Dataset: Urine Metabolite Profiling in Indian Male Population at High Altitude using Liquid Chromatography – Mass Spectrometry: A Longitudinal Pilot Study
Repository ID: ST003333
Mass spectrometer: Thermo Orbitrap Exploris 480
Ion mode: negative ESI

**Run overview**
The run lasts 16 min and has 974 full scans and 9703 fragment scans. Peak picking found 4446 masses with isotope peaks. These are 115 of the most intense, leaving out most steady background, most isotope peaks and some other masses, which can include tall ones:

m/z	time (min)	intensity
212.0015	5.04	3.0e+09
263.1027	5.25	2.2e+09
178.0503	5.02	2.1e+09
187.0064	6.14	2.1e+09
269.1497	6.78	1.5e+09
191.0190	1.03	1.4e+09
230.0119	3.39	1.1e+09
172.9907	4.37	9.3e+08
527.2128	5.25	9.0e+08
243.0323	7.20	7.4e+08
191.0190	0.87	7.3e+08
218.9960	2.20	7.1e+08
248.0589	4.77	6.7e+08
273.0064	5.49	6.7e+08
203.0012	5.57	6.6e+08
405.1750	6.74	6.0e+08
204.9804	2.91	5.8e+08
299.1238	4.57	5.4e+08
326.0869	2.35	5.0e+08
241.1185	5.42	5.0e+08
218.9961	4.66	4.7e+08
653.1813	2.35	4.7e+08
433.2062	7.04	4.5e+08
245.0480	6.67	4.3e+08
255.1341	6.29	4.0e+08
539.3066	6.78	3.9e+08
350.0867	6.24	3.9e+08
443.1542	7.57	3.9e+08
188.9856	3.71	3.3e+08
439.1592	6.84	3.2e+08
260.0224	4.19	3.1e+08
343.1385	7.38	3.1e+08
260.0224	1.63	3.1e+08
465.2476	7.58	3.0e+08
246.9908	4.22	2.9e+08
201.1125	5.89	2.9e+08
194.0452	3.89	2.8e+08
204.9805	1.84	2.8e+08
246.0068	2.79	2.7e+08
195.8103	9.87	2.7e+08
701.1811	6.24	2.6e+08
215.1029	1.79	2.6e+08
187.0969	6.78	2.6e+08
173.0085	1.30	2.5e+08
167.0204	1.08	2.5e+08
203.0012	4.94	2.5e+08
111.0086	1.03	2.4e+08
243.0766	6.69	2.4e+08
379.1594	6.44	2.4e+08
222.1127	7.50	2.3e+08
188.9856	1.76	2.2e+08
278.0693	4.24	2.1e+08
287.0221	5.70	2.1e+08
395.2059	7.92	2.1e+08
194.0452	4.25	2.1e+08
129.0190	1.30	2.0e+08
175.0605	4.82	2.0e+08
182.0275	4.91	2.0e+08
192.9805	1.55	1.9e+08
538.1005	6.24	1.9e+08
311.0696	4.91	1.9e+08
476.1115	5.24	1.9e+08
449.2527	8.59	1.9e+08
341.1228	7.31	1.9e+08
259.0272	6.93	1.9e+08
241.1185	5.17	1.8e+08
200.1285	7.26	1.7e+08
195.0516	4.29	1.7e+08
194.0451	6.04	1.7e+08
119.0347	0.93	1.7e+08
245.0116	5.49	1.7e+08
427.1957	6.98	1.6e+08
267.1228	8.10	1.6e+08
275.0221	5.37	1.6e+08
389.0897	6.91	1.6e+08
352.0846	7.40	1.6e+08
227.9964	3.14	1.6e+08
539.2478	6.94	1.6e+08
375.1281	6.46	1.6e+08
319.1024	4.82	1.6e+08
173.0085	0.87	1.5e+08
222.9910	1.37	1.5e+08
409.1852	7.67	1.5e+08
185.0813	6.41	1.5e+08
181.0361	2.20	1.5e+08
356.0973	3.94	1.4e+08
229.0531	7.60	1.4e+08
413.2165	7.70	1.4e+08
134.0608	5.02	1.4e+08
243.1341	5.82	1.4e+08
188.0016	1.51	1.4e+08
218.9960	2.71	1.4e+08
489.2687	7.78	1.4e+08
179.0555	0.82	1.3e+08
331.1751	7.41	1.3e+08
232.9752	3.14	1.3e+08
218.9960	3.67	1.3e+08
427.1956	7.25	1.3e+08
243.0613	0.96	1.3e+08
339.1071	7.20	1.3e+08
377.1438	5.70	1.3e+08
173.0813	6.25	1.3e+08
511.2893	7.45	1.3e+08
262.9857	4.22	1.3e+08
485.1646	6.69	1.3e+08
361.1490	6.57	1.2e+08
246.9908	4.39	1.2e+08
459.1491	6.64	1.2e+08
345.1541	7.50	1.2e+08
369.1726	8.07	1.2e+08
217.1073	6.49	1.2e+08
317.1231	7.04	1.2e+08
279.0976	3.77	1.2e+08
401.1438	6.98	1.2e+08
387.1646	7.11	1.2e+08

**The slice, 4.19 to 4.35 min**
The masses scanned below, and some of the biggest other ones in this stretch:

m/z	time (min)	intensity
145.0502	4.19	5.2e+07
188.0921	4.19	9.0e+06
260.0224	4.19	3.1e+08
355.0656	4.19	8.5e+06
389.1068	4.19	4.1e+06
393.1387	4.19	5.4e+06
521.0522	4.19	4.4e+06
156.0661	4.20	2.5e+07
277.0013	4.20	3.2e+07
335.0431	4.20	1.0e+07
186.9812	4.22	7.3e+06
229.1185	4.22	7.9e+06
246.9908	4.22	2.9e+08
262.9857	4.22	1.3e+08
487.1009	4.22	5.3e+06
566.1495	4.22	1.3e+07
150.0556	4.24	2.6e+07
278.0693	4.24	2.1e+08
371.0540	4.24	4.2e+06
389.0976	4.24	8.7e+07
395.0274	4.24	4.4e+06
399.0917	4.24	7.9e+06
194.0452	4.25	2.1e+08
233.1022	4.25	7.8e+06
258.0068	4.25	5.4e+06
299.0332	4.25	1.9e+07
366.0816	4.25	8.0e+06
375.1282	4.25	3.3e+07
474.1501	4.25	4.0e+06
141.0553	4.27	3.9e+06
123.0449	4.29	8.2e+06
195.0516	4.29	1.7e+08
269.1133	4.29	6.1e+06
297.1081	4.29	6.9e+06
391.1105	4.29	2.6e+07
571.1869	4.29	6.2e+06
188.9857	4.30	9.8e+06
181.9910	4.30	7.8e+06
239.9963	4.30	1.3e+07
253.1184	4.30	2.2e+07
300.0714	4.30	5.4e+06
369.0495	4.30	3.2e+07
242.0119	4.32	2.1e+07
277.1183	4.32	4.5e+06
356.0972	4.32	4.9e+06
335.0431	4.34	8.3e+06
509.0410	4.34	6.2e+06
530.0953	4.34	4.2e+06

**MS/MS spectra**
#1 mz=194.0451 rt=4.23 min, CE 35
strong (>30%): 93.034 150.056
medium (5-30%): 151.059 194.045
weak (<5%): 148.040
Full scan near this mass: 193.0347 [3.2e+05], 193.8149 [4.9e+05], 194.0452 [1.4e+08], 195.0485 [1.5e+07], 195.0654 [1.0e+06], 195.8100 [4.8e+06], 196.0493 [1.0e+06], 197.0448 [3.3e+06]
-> Ion formula C9H8NO4-; adduct and structure open. Class: Carboxylic acids and derivatives.
Assigned peaks:
- 194.045 C9H8NO4- precursor
- 150.056 C8H8NO2-
- 93.034 C6H5O-

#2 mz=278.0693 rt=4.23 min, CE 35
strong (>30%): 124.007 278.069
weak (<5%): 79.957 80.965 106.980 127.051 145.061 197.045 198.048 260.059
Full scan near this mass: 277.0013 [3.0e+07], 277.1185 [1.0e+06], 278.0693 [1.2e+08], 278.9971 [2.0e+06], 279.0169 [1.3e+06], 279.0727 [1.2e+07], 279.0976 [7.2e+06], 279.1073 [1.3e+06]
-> Likely formula C10H17NO6S ([M-H]-, ion C10H16NO6S-).
Assigned peaks:
- 278.069 C10H16NO6S- precursor
- 260.059 C10H14NO5S-
- 124.007 C2H6NO3S-
- 106.980 C2H3O3S-

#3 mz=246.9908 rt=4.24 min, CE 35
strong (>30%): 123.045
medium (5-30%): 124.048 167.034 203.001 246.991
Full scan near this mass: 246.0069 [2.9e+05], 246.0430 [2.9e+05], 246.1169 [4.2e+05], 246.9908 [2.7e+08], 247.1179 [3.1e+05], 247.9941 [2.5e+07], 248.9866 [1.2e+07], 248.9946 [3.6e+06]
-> Likely formula C8H8O7S ([M-H]-, ion C8H7O7S-). Class: Organic sulfuric acids and derivatives.
Assigned peaks:
- 246.991 C8H7O7S- precursor
- 203.001 C7H7O5S-
- 167.034 C8H7O4-
- 123.045 C7H7O2-
Ranked candidates for C8H8O7S [M-H]-:
- 2-[4-hydroxy-3-(sulfooxy)phenyl]acetic acid, O=C(O)Cc1ccc(O)c(OS(=O)(=O)O)c1 (13%)
- Sulfonyloxydihydroxyphenylacetic acid, O=C(O)Cc1ccc(OS(=O)(=O)O)c(O)c1 (9%)
- not listed (78%)

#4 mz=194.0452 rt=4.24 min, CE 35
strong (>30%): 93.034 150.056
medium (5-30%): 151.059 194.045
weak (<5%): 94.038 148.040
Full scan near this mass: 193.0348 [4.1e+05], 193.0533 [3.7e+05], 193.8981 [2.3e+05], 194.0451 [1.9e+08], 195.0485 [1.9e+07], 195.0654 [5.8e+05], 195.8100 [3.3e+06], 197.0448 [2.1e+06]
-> Ion formula C9H8NO4-; adduct and structure open. Class: Carboxylic acids and derivatives.
Assigned peaks:
- 194.045 C9H8NO4- precursor
- 150.056 C8H8NO2-
- 93.034 C6H5O-

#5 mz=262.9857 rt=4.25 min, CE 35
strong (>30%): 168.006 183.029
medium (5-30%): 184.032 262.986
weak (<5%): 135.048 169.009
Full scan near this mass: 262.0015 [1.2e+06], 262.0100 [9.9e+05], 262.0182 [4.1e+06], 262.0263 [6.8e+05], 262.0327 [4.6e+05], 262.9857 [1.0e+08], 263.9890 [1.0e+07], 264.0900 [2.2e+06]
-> Likely formula C8H8O8S ([M-H]-, ion C8H7O8S-). Class: Benzene and substituted derivatives.
Assigned peaks:
- 262.986 C8H7O8S- precursor
- 183.029 C8H7O5-
- 168.006 C7H4O5-•
Ranked candidates for C8H8O8S [M-H]-:
- 3-hydroxy-5-methoxy-4-(sulfooxy)benzoic acid, COc1cc(C(=O)O)cc(O)c1OS(=O)(=O)O (30%)
- Methylgallic O-sulfate, COc1c(O)cc(C(=O)O)cc1OS(=O)(=O)O (19%)
- 4-hydroxy-3-methoxy-5-sulfooxybenzoic acid, COc1cc(C(=O)O)cc(OS(=O)(=O)O)c1O (11%)
- not listed (40%)

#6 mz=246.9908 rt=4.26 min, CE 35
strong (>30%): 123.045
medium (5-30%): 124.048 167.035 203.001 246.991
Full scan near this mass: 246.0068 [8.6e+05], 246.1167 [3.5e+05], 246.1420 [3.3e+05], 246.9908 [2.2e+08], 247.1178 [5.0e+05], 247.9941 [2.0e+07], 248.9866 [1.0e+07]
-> Likely formula C8H8O7S ([M-H]-, ion C8H7O7S-). Class: Organic sulfuric acids and derivatives.
Assigned peaks:
- 246.991 C8H7O7S- precursor
- 203.001 C7H7O5S-
- 167.035 C8H7O4-
- 123.045 C7H7O2-
Ranked candidates for C8H8O7S [M-H]-:
- 2-[4-hydroxy-3-(sulfooxy)phenyl]acetic acid, O=C(O)Cc1ccc(O)c(OS(=O)(=O)O)c1 (13%)
- Sulfonyloxydihydroxyphenylacetic acid, O=C(O)Cc1ccc(OS(=O)(=O)O)c(O)c1 (9%)
- not listed (78%)

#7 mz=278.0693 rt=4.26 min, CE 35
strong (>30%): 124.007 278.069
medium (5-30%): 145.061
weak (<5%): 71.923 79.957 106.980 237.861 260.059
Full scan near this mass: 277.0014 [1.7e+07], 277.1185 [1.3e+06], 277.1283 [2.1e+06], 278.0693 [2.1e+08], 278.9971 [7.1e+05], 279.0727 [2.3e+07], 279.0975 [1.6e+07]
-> Likely formula C10H17NO6S ([M-H]-, ion C10H16NO6S-).
Assigned peaks:
- 278.069 C10H16NO6S- precursor
- 260.059 C10H14NO5S-
- 124.007 C2H6NO3S-
- 106.980 C2H3O3S-

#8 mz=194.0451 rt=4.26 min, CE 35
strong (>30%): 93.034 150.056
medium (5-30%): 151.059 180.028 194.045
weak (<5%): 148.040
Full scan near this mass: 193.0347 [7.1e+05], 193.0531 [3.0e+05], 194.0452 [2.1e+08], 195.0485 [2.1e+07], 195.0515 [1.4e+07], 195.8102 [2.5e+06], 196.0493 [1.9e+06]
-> Ion formula C9H8NO4-; adduct and structure open.
Assigned peaks:
- 194.045 C9H8NO4- precursor
- 150.056 C8H8NO2-
- 93.034 C6H5O-

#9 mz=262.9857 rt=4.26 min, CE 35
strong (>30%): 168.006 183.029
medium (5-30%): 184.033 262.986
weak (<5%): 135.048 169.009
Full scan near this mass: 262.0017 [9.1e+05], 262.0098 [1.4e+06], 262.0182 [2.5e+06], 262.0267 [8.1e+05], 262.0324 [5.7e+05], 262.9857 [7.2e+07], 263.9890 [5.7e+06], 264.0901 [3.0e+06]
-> Likely formula C8H8O8S ([M-H]-, ion C8H7O8S-). Class: Benzene and substituted derivatives.
Assigned peaks:
- 262.986 C8H7O8S- precursor
- 183.029 C8H7O5-
- 168.006 C7H4O5-•
Ranked candidates for C8H8O8S [M-H]-:
- 3-hydroxy-5-methoxy-4-(sulfooxy)benzoic acid, COc1cc(C(=O)O)cc(O)c1OS(=O)(=O)O (30%)
- Methylgallic O-sulfate, COc1c(O)cc(C(=O)O)cc1OS(=O)(=O)O (19%)
- 4-hydroxy-3-methoxy-5-sulfooxybenzoic acid, COc1cc(C(=O)O)cc(OS(=O)(=O)O)c1O (11%)
- not listed (40%)

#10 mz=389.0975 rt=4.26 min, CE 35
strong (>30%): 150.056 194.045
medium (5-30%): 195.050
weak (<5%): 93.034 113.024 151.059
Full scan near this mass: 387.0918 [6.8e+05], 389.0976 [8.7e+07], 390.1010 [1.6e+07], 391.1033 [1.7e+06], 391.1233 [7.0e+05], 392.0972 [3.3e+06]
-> Ion formula C18H17N2O8-; adduct and structure open.
Assigned peaks:
- 194.045 C9H8NO4-
- 150.056 C8H8NO2-

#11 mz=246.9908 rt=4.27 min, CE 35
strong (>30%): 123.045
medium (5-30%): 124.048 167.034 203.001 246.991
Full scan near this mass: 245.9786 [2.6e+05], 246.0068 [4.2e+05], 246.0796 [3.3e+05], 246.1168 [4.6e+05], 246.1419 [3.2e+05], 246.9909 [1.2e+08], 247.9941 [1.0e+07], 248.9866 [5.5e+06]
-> Likely formula C8H8O7S ([M-H]-, ion C8H7O7S-). Class: Organic sulfuric acids and derivatives.
Assigned peaks:
- 246.991 C8H7O7S- precursor
- 203.001 C7H7O5S-
- 167.034 C8H7O4-
- 123.045 C7H7O2-
Ranked candidates for C8H8O7S [M-H]-:
- 2-[4-hydroxy-3-(sulfooxy)phenyl]acetic acid, O=C(O)Cc1ccc(O)c(OS(=O)(=O)O)c1 (13%)
- Sulfonyloxydihydroxyphenylacetic acid, O=C(O)Cc1ccc(OS(=O)(=O)O)c(O)c1 (9%)
- not listed (78%)

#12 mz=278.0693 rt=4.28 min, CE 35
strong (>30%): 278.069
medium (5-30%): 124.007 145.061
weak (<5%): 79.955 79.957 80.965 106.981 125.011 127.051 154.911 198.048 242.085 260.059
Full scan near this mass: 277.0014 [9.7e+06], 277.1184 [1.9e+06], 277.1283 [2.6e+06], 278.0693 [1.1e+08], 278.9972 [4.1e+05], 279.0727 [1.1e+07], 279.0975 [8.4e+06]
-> Likely formula C10H17NO6S ([M-H]-, ion C10H16NO6S-).
Assigned peaks:
- 278.069 C10H16NO6S- precursor
- 260.059 C10H14NO5S-
- 124.007 C2H6NO3S-
- 106.981 C2H3O3S-

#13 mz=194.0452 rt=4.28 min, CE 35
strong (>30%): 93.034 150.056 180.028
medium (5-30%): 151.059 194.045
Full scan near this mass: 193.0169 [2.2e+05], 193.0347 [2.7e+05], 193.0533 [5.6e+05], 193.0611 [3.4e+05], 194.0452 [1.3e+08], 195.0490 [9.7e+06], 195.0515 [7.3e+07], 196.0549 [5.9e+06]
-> Likely formula C9H9NO4 ([M-H]-, ion C9H8NO4-).
Assigned peaks:
- 194.045 C9H8NO4- precursor
- 150.056 C8H8NO2-
- 93.034 C6H5O-
Ranked candidates for C9H9NO4 [M-H]-:
- m-Hydroxyhippuric acid, O=C(O)CNC(=O)c1cccc(O)c1 (36%)
- Salicyluric acid, O=C(O)CNC(=O)c1ccccc1O (7%)
- not listed (57%)

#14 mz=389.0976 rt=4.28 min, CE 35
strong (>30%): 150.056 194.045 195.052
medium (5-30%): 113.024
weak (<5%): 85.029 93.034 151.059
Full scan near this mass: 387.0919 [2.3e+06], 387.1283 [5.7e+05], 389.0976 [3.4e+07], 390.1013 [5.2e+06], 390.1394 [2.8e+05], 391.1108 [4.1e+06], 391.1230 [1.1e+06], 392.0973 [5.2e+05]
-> Elutes with scan 13, and together they fit one molecule, C9H9NO4, as [M-H]- there and [2M-H]- here. That would make the ion C18H17N2O8-.
Assigned peaks:
- 194.045 C9H8NO4-
- 150.056 C8H8NO2-
- 113.024 C5H5O3-

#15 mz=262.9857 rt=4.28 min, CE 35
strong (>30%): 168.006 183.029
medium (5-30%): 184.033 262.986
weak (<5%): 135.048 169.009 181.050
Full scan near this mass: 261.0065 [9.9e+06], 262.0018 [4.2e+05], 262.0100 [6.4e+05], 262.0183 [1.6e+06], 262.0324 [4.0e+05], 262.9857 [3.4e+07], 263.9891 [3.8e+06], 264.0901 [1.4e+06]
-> Likely formula C8H8O8S ([M-H]-, ion C8H7O8S-). Class: Benzene and substituted derivatives.
Assigned peaks:
- 262.986 C8H7O8S- precursor
- 183.029 C8H7O5-
- 168.006 C7H4O5-•
Ranked candidates for C8H8O8S [M-H]-:
- 3-hydroxy-5-methoxy-4-(sulfooxy)benzoic acid, COc1cc(C(=O)O)cc(O)c1OS(=O)(=O)O (30%)
- Methylgallic O-sulfate, COc1c(O)cc(C(=O)O)cc1OS(=O)(=O)O (19%)
- 4-hydroxy-3-methoxy-5-sulfooxybenzoic acid, COc1cc(C(=O)O)cc(OS(=O)(=O)O)c1O (11%)
- not listed (40%)

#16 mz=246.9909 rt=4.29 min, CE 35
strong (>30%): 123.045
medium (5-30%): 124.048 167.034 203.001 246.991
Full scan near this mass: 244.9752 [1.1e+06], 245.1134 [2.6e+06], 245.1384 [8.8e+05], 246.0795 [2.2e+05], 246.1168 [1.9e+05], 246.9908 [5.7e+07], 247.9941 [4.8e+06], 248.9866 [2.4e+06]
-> Likely formula C8H8O7S ([M-H]-, ion C8H7O7S-). Class: Organic sulfuric acids and derivatives.
Assigned peaks:
- 246.991 C8H7O7S- precursor
- 203.001 C7H7O5S-
- 167.034 C8H7O4-
- 123.045 C7H7O2-
Ranked candidates for C8H8O7S [M-H]-:
- 2-[4-hydroxy-3-(sulfooxy)phenyl]acetic acid, O=C(O)Cc1ccc(O)c(OS(=O)(=O)O)c1 (13%)
- Sulfonyloxydihydroxyphenylacetic acid, O=C(O)Cc1ccc(OS(=O)(=O)O)c(O)c1 (9%)
- not listed (78%)

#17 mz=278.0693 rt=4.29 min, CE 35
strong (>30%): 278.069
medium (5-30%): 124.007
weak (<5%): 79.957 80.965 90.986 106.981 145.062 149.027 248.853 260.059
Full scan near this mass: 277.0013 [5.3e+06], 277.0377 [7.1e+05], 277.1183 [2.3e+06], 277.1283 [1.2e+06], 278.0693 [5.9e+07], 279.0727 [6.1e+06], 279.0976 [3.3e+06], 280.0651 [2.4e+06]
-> Likely formula C10H17NO6S ([M-H]-, ion C10H16NO6S-).
Assigned peaks:
- 278.069 C10H16NO6S- precursor
- 260.059 C10H14NO5S-
- 124.007 C2H6NO3S-
- 106.981 C2H3O3S-
- 90.986 C2H3O2S-

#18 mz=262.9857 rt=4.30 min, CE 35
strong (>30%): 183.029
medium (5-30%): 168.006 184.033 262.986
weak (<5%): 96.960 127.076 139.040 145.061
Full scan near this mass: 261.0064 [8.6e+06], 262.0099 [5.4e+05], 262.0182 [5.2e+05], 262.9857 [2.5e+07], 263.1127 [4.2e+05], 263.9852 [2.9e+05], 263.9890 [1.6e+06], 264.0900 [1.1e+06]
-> Ion formula C8H7O8S-; adduct and structure open. Class: Benzene and substituted derivatives.
Assigned peaks:
- 262.986 C8H7O8S- precursor
- 183.029 C8H7O5-
- 168.006 C7H4O5-•

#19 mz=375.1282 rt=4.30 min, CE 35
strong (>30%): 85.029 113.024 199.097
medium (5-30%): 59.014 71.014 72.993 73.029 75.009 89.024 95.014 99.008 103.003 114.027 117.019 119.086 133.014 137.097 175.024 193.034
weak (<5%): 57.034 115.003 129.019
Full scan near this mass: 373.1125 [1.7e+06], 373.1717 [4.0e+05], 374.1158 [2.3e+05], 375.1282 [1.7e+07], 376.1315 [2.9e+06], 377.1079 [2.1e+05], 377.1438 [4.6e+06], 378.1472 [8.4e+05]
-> Likely formula C16H24O10 ([M-H]-, ion C16H23O10-).
Assigned peaks:
- 199.097 C10H15O4-
- 193.034 C6H9O7-
- 175.024 C6H7O6-
- 137.097 C9H13O-
- 133.014 C4H5O5-
- 119.086 C9H11-
- 117.019 C4H5O4-
- 115.003 C4H3O4-
- 113.024 C5H5O3-
- 103.003 C3H3O4-
- 99.008 C4H3O3-
- 95.014 C5H3O2-
- 89.024 C3H5O3-
- 85.029 C4H5O2-
- 75.009 C2H3O3-
- 73.029 C3H5O2-
- 72.993 C2HO3-
- 71.014 C3H3O2-
- 59.014 C2H3O2-
- 57.034 C3H5O-

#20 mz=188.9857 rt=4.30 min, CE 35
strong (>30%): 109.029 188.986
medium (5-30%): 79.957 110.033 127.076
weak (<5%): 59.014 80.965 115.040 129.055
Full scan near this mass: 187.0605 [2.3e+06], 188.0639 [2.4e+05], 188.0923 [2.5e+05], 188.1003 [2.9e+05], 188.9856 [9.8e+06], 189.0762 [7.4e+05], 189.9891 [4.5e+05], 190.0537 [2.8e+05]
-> Likely formula C6H6O5S ([M-H]-, ion C6H5O5S-).
Assigned peaks:
- 188.986 C6H5O5S- precursor
- 109.029 C6H5O2-
Ranked candidates for C6H6O5S [M-H]-:
- Pyrocatechol sulfate, O=S(=O)(O)Oc1ccccc1O (7%)
- resorcinol sulfate, O=S(=O)(O)Oc1cccc(O)c1 (7%)
- Quinol sulfate, O=S(=O)(O)Oc1ccc(O)cc1 (4%)
- not listed (82%)

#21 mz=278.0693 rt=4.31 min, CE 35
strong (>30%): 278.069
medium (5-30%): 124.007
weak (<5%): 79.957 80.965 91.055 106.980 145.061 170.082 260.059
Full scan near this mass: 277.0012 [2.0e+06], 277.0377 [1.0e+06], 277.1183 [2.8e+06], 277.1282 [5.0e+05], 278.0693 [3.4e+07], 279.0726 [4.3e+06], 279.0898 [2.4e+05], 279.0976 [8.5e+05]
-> Likely formula C10H17NO6S ([M-H]-, ion C10H16NO6S-).
Assigned peaks:
- 278.069 C10H16NO6S- precursor
- 260.059 C10H14NO5S-
- 124.007 C2H6NO3S-
- 106.980 C2H3O3S-
- 80.965 HO3S-

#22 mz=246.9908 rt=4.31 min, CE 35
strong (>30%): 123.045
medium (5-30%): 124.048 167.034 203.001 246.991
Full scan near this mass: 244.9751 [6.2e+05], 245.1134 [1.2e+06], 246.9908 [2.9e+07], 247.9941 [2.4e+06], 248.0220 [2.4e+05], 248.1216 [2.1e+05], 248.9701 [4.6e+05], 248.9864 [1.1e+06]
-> Likely formula C8H8O7S ([M-H]-, ion C8H7O7S-). Class: Organic sulfuric acids and derivatives.
Assigned peaks:
- 246.991 C8H7O7S- precursor
- 203.001 C7H7O5S-
- 167.034 C8H7O4-
- 123.045 C7H7O2-
Ranked candidates for C8H8O7S [M-H]-:
- 2-[4-hydroxy-3-(sulfooxy)phenyl]acetic acid, O=C(O)Cc1ccc(O)c(OS(=O)(=O)O)c1 (13%)
- Sulfonyloxydihydroxyphenylacetic acid, O=C(O)Cc1ccc(OS(=O)(=O)O)c(O)c1 (9%)
- not listed (78%)

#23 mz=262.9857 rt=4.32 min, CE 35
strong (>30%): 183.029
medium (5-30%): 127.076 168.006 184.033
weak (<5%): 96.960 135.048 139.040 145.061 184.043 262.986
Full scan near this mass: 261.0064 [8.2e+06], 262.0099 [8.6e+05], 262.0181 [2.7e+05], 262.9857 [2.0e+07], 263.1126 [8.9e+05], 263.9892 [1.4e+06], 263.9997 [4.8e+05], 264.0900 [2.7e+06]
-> Likely formula C8H8O8S ([M-H]-, ion C8H7O8S-). Class: Benzene and substituted derivatives.
Assigned peaks:
- 262.986 C8H7O8S- precursor
- 183.029 C8H7O5-
- 168.006 C7H4O5-•
- 96.960 HO4S-
Ranked candidates for C8H8O8S [M-H]-:
- 3-hydroxy-5-methoxy-4-(sulfooxy)benzoic acid, COc1cc(C(=O)O)cc(O)c1OS(=O)(=O)O (30%)
- Methylgallic O-sulfate, COc1c(O)cc(C(=O)O)cc1OS(=O)(=O)O (19%)
- 4-hydroxy-3-methoxy-5-sulfooxybenzoic acid, COc1cc(C(=O)O)cc(OS(=O)(=O)O)c1O (11%)
- not listed (40%)

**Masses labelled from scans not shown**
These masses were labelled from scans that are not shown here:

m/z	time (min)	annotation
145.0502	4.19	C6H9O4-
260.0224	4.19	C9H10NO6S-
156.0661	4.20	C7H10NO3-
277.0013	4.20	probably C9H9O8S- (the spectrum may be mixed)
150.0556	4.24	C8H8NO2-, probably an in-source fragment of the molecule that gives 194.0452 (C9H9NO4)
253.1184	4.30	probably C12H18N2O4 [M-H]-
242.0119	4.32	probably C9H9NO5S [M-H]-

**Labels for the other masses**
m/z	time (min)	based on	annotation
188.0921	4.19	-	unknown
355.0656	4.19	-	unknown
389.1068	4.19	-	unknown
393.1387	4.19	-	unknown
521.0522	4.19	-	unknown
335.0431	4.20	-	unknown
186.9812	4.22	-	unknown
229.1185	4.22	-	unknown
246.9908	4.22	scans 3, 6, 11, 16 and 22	probably C8H8O7S [M-H]-
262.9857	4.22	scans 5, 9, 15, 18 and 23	probably C8H8O8S [M-H]-
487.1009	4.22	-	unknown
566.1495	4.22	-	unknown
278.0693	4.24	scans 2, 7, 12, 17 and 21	probably C10H17NO6S [M-H]-
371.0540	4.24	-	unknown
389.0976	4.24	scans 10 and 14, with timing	probably [2M-H]- of the molecule that gives 194.0452 (C9H9NO4)
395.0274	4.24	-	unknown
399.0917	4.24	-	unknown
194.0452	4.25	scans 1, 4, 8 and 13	probably C9H9NO4 [M-H]-
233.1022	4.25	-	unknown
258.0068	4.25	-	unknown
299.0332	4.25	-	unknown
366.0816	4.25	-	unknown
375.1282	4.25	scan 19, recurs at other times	probably C16H24O10 [M-H]- (perhaps background, or a peak's tail)
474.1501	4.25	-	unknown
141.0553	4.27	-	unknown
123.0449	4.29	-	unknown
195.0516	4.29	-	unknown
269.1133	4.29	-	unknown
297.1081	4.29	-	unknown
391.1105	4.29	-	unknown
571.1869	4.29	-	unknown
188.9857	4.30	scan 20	probably C6H6O5S [M-H]-
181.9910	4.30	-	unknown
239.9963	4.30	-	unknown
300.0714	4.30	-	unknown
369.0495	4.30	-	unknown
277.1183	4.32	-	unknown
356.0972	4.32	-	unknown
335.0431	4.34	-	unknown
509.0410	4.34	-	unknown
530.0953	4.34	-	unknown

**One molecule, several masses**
- At 4.25 min, 3 masses probably come from one molecule, C9H9NO4: 194.0452 [M-H]-, 389.0976 [2M-H]- and 150.0556 fragment.